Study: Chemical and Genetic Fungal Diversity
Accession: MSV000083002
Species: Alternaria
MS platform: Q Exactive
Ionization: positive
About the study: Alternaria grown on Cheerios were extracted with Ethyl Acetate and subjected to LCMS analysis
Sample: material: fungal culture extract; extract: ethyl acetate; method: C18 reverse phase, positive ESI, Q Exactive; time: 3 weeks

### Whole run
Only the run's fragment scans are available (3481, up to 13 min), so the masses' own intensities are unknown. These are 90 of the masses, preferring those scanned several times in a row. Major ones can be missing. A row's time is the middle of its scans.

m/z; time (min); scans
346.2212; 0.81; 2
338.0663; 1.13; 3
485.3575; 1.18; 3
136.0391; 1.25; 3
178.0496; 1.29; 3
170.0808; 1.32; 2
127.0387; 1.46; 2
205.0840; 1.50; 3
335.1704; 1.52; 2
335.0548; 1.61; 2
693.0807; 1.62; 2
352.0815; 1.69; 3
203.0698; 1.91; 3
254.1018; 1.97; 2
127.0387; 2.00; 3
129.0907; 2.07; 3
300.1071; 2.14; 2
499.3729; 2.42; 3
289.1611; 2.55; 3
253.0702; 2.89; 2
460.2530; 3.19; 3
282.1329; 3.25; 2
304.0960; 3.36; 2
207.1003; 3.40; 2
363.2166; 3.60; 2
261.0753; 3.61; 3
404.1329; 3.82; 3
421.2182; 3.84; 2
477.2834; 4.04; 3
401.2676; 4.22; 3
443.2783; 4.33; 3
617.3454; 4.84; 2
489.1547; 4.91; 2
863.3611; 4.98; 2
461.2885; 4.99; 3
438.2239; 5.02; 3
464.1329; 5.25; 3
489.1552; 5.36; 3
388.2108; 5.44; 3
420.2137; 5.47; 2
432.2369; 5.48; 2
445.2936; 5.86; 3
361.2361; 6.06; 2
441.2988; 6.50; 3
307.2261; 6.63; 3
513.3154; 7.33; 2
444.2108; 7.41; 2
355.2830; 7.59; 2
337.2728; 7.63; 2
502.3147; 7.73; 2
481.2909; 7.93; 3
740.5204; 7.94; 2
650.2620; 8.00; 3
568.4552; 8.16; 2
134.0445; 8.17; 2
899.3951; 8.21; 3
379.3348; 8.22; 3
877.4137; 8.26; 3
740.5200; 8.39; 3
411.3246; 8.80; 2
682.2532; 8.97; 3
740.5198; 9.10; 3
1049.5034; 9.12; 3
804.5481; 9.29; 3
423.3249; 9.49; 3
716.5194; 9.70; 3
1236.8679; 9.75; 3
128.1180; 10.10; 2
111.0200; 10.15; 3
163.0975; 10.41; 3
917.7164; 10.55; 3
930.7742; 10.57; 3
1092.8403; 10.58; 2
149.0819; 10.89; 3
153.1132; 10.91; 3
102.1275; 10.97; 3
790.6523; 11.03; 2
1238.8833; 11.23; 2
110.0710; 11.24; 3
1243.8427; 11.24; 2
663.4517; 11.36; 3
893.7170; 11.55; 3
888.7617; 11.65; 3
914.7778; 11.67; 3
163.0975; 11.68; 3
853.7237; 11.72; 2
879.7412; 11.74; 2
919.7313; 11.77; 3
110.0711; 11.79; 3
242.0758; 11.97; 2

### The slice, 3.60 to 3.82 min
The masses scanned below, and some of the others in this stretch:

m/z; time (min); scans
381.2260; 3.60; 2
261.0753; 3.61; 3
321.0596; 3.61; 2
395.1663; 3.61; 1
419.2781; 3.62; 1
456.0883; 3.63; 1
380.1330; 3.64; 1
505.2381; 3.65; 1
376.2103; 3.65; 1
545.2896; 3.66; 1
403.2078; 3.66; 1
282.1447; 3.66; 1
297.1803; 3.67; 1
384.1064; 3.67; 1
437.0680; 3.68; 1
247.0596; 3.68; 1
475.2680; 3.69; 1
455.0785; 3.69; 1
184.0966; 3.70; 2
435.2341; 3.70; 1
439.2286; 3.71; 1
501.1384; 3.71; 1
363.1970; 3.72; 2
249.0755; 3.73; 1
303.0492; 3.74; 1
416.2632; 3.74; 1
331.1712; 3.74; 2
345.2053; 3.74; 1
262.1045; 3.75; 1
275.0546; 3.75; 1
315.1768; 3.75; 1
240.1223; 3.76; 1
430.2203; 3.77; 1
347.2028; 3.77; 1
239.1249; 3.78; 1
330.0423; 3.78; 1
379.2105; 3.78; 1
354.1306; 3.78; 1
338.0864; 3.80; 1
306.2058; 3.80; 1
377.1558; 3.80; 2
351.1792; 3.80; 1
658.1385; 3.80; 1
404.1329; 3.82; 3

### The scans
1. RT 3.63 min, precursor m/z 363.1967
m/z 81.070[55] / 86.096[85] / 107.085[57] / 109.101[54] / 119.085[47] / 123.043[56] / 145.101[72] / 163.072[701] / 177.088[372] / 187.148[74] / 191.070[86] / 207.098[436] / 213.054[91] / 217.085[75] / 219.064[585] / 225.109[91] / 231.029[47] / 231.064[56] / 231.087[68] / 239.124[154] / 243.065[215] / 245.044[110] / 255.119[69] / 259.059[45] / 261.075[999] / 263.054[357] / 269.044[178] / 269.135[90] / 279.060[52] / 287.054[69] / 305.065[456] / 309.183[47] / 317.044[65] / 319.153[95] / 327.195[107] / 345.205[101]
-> Best ion formula, uncertain: C13H27N6O6+. A better scan would help confirm this. Some main peaks are unassigned, so the spectrum may be mixed.

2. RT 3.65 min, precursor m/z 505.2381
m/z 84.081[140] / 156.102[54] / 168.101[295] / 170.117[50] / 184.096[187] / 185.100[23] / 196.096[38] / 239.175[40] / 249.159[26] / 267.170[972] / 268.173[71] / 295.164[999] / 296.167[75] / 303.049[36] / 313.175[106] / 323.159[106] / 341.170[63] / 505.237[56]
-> Tentative formulas, best first: C22H37N2O11+, score 0.79; C23H41N2O6S2+, score 0.11. If right, neutral C22H36N2O11, [M+H]+. Under C22H37N2O11+: fragment formulas: 341.170 C16H25N2O6+, 323.159 C16H23N2O5+, 313.175 C15H25N2O5+, 295.164 C15H23N2O4+, 267.170 C14H23N2O3+, 239.175 C13H23N2O2+, 184.096 C9H14NO3+, 170.117 C9H16NO2+, 168.101 C9H14NO2+, 156.102 C8H14NO2+, 84.081 C5H10N+. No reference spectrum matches.

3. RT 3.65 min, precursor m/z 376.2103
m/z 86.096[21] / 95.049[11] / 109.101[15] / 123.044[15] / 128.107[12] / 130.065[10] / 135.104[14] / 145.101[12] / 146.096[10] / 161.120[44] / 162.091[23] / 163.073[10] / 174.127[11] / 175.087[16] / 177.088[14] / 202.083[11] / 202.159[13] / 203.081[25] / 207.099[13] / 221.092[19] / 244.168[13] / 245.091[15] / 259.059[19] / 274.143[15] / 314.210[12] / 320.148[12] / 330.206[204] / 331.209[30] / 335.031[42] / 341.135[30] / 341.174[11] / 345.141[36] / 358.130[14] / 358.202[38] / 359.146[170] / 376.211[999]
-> Best ion formula, uncertain: C21H30NO5+. A better scan would help confirm this.

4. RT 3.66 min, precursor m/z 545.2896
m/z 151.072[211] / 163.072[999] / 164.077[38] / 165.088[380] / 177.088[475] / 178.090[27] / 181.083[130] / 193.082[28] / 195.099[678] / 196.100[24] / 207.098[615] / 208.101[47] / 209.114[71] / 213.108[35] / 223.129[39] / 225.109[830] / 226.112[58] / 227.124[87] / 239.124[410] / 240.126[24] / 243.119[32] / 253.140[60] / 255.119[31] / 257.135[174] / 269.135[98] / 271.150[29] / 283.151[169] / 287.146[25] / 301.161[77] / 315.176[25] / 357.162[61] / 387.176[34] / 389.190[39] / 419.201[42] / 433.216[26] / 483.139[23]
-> Tentative formulas, best first: C29H46NaO6S+, score 0.09. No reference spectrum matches.

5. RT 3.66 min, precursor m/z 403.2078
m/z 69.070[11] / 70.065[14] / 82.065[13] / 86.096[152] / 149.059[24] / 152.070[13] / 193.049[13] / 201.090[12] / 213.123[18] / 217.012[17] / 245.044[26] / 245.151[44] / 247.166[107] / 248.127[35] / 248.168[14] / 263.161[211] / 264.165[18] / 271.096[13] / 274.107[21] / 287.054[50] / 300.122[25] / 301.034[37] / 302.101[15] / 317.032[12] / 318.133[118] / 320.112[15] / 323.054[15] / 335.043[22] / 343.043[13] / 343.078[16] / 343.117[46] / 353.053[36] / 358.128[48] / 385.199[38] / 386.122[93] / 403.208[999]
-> Small ions: 152.070 C8H10NO2+, 86.096 C5H12N+, 82.065 C5H8N+, 70.065 C4H8N+, 69.070 C5H9+. Commonly read as 86.096 (leucine or isoleucine immonium), though other structures fit. Formula: undetermined. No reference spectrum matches.

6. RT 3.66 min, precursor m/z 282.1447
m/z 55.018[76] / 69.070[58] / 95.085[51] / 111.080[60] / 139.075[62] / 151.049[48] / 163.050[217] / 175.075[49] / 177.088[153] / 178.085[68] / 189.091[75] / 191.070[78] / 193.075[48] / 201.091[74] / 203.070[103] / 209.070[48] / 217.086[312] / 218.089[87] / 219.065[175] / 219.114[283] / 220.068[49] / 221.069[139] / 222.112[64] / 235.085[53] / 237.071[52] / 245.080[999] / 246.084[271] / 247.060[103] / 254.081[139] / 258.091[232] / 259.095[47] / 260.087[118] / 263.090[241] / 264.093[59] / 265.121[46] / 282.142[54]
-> Best ion formula, uncertain: C13H20N3O4+. A better scan would help confirm this. Some main peaks are unassigned, so the spectrum may be mixed.

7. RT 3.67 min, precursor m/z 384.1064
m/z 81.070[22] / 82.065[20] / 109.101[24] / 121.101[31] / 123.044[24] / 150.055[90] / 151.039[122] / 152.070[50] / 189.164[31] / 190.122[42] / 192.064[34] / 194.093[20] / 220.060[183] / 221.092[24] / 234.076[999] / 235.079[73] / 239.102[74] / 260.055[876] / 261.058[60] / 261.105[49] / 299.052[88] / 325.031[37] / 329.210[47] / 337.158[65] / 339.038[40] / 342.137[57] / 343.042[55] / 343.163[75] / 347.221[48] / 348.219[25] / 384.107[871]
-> Ion C20H18NO7+, likely [M+H]+ of C20H17NO7; structure open. (p = 0.76).
Fragment ions:
m/z 150.055 C8H8NO2+
m/z 151.039 C8H7O3+
m/z 152.070 C8H10NO2+
m/z 220.060 C11H10NO4+
m/z 234.076 C12H12NO4+
m/z 260.055 C13H10NO5+
m/z 384.107 precursor

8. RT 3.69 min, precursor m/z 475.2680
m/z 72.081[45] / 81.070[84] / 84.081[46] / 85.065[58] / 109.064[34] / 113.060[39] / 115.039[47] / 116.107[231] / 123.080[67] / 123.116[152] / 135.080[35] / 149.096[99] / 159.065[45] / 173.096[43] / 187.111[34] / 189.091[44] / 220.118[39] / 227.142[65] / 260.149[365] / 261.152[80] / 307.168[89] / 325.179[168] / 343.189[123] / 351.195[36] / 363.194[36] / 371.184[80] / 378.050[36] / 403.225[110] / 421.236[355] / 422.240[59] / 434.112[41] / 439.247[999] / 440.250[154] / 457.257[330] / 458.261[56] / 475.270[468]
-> Best ion formula, uncertain: C27H39O7+. (p = 0.89).
Fragment ions:
m/z 81.070 C6H9+
m/z 85.065 C5H9O+
m/z 115.039 C5H7O3+
m/z 123.080 C8H11O+
m/z 123.116 C9H15+
m/z 149.096 C10H13O+
m/z 159.065 C7H11O4+
m/z 173.096 C12H13O+
m/z 189.091 C12H13O2+
m/z 227.142 C16H19O+
m/z 325.179 C21H25O3+
m/z 343.189 C21H27O4+
m/z 371.184 C22H27O5+
m/z 403.225 C27H31O3+
m/z 421.236 C27H33O4+ (loss of 3 H2O)
m/z 439.247 C27H35O5+ (loss of 2 H2O)
m/z 457.257 C27H37O6+ (loss of H2O)
m/z 475.270 precursor

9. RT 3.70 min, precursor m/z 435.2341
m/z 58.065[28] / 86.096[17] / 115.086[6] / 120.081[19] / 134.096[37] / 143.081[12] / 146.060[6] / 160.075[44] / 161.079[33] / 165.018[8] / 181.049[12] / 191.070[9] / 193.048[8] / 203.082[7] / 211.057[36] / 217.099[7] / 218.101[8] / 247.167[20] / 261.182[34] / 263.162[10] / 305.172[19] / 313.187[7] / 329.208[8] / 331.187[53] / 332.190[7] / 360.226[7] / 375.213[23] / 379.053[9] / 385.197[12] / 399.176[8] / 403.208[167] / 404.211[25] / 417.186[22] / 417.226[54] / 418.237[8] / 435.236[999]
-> Precursor loses CH4O to 403.208, C2H4O2 to 375.213. Small ions: 143.081 C6H11N2O2+, 134.096 C9H12N+, 120.081 C8H10N+, 86.096 C5H12N+, 58.065 C3H8N+. Formula: undetermined. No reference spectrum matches.

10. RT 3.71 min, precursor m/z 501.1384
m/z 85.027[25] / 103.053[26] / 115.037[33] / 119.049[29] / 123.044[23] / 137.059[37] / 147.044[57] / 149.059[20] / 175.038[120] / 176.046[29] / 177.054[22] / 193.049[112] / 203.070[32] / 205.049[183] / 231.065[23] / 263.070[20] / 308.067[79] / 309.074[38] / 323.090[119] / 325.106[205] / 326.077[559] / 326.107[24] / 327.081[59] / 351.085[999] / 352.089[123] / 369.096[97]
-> Ion C25H25O11+, likely [M+H]+ of C25H24O11; structure open. (p = 0.75).
Fragment ions:
m/z 147.044 C9H7O2+
m/z 175.038 C10H7O3+
m/z 193.049 C10H9O4+
m/z 205.049 C11H9O4+
m/z 323.090 C19H15O5+
m/z 325.106 C19H17O5+
m/z 326.077 C18H14O6+•
m/z 351.085 C20H15O6+
m/z 369.096 C20H17O7+

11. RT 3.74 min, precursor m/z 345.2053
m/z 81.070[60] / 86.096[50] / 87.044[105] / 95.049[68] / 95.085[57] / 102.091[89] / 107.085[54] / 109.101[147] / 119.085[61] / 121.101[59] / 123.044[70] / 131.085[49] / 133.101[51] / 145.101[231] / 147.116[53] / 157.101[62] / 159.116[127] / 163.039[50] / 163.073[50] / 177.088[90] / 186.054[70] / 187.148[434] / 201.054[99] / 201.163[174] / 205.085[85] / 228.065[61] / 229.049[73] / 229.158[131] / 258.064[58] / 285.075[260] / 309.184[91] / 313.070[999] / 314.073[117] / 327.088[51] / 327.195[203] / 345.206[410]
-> Ion C21H29O4+, likely [M+H]+ of C21H28O4; structure open. (p = 0.83).
Fragment ions:
m/z 81.070 C6H9+
m/z 87.044 C4H7O2+
m/z 95.049 C6H7O+
m/z 95.085 C7H11+
m/z 107.085 C8H11+
m/z 109.101 C8H13+
m/z 119.085 C9H11+
m/z 121.101 C9H13+
m/z 123.044 C7H7O2+
m/z 131.085 C10H11+
m/z 133.101 C10H13+
m/z 145.101 C11H13+
m/z 147.116 C11H15+
m/z 157.101 C12H13+
m/z 159.116 C12H15+
m/z 163.039 C9H7O3+
m/z 187.148 C14H19+
m/z 201.054 C12H9O3+
m/z 201.163 C15H21+
m/z 205.085 C12H13O3+
m/z 229.158 C16H21O+
m/z 309.184 C21H25O2+ (loss of 2 H2O)
m/z 327.195 C21H27O3+ (loss of H2O)
m/z 345.206 precursor

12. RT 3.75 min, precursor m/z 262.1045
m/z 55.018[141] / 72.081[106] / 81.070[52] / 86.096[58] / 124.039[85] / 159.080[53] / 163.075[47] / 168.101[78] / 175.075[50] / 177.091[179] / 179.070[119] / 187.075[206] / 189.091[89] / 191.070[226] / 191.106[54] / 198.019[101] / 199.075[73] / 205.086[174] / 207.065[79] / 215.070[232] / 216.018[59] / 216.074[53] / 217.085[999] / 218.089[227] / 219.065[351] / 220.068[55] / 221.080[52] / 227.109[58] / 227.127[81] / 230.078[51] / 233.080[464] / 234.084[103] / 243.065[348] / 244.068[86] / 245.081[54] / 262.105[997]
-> Best ion formula, uncertain: C12H17NNaO4+. A better scan would help confirm this.

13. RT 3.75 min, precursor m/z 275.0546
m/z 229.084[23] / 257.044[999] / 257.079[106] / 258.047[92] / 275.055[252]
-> Best ion formula, uncertain: C14H11O6+. (p = 0.67).
Fragment ions:
m/z 257.044 C14H9O5+ (loss of H2O)
m/z 275.055 precursor

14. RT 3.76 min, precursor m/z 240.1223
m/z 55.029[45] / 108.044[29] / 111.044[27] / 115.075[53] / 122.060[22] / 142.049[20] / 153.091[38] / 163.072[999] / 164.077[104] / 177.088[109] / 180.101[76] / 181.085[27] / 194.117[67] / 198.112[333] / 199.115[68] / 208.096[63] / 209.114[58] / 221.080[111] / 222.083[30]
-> Ion C12H18NO4+, likely [M+H]+ of C12H17NO4; structure open. Some main peaks are unassigned, so the spectrum may be mixed.

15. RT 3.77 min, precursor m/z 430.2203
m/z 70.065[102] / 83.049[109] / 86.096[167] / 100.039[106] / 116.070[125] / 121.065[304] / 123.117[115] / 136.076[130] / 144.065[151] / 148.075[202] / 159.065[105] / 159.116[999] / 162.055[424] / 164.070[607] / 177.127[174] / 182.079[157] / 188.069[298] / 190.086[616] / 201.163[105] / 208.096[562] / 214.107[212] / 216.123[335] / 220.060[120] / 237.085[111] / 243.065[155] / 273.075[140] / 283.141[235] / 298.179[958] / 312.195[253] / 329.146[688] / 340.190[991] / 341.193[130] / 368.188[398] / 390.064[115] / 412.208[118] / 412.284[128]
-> Best ion formula, uncertain: C24H32NO6+. A better scan would help confirm this. (p = 0.87).
Fragment ions:
m/z 70.065 C4H8N+
m/z 83.049 C5H7O+
m/z 86.096 C5H12N+
m/z 100.039 C4H6NO2+
m/z 116.070 C5H10NO2+
m/z 121.065 C8H9O+
m/z 123.117 C9H15+
m/z 136.076 C8H10NO+
m/z 144.065 C6H10NO3+
m/z 148.075 C9H10NO+
m/z 159.065 C7H11O4+
m/z 159.116 C12H15+
m/z 162.055 C9H8NO2+
m/z 164.070 C9H10NO2+
m/z 177.127 C12H17O+
m/z 188.069 C11H10NO2+
m/z 190.086 C11H12NO2+
m/z 201.163 C15H21+
m/z 208.096 C11H14NO3+
m/z 214.107 C10H16NO4+
m/z 216.123 C10H18NO4+
m/z 220.060 C11H10NO4+
m/z 243.065 C14H11O4+
m/z 273.075 C15H13O5+
m/z 283.141 C14H21NO5+•
m/z 298.179 C19H24NO2+
m/z 312.195 C20H26NO2+
m/z 340.190 C21H26NO3+ (loss of C3H6O3)

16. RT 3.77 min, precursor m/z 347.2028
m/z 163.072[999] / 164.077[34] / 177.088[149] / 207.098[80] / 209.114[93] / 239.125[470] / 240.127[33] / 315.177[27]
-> [M+H]+ of C13H26N6O5; best candidate, uncertain: COCNc1nc(N(COC)COC)nc(N(COC)COC)n1. (p = 0.69). Class: Triazines.
Fragment ions:
m/z 163.072 C6H7N6+
m/z 177.088 C7H9N6+
Ranked candidates for C13H26N6O5 [M+H]+:
COCNc1nc(N(COC)COC)nc(N(COC)COC)n1: 69%
not listed: 31%

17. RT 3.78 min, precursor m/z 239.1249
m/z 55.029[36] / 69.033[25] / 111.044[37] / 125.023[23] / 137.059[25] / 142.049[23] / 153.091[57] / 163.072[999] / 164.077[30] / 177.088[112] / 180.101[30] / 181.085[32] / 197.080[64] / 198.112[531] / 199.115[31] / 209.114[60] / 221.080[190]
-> Best ion formula, uncertain: C11H20NaO4+. This ion alone may not settle the call. (p = 0.88).
Fragment ions:
m/z 153.091 C9H13O2+
m/z 163.072 C8H12NaO2+ (loss of C3H8O2)
m/z 177.088 C9H14NaO2+ (loss of C2H6O2)
m/z 209.114 C10H18NaO3+ (loss of CH2O)

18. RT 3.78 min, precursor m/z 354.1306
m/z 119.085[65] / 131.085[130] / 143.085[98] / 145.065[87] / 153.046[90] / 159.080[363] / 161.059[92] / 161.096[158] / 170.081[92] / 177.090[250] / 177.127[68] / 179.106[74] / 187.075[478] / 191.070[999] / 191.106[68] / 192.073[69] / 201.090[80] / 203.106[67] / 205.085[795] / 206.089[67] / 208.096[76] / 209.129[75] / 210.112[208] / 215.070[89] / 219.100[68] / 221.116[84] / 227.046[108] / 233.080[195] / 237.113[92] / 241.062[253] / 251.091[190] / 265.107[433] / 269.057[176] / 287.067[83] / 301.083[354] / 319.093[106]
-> Reads as calcium adduct ion (CaC11H26N2O8+). (p = 0.66)

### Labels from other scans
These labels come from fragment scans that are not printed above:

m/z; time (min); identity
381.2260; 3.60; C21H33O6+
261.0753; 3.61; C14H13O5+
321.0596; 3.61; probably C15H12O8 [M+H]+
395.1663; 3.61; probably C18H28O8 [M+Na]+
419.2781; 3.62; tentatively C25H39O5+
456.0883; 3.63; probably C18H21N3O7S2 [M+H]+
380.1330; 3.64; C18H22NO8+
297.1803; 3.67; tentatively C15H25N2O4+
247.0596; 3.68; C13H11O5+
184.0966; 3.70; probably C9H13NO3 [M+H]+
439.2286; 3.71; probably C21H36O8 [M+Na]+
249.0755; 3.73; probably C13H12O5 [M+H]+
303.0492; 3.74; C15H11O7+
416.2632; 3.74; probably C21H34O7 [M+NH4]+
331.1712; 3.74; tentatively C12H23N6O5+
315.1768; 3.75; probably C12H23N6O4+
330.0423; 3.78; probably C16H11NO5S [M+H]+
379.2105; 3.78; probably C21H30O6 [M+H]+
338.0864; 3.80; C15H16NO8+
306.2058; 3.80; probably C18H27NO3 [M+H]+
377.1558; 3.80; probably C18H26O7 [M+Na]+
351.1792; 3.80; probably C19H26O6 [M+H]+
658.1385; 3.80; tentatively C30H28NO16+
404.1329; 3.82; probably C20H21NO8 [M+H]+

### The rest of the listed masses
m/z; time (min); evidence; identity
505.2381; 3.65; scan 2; not assigned
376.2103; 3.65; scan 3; tentatively C21H30NO5+
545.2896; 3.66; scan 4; not assigned
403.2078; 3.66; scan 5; not assigned
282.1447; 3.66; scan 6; tentatively C13H20N3O4+ (the spectrum may be mixed)
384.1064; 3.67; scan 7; probably C20H17NO7 [M+H]+
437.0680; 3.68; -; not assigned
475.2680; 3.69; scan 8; tentatively C27H39O7+
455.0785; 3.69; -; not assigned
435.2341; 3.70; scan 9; not assigned
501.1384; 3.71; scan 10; probably C25H24O11 [M+H]+
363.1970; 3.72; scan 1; tentatively C13H27N6O6+ (the spectrum may be mixed)
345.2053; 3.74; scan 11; probably C21H28O4 [M+H]+
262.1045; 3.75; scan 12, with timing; probably [M+Na]+ of the molecule that gives 240.1223 (C12H17NO4)
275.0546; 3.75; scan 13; tentatively C14H11O6+
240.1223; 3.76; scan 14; probably C12H17NO4 [M+H]+ (the spectrum may be mixed)
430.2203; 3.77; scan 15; tentatively C24H32NO6+
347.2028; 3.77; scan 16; tentatively COCNc1nc(N(COC)COC)nc(N(COC)COC)n1, C13H26N6O5 [M+H]+, usually a lab contaminant
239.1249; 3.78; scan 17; tentatively C11H20NaO4+
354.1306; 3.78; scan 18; probably a calcium adduct ion

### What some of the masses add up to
- At 3.76 min, 2 masses probably come from one molecule, C12H17NO4: 240.1223 [M+H]+ and 262.1045 [M+Na]+.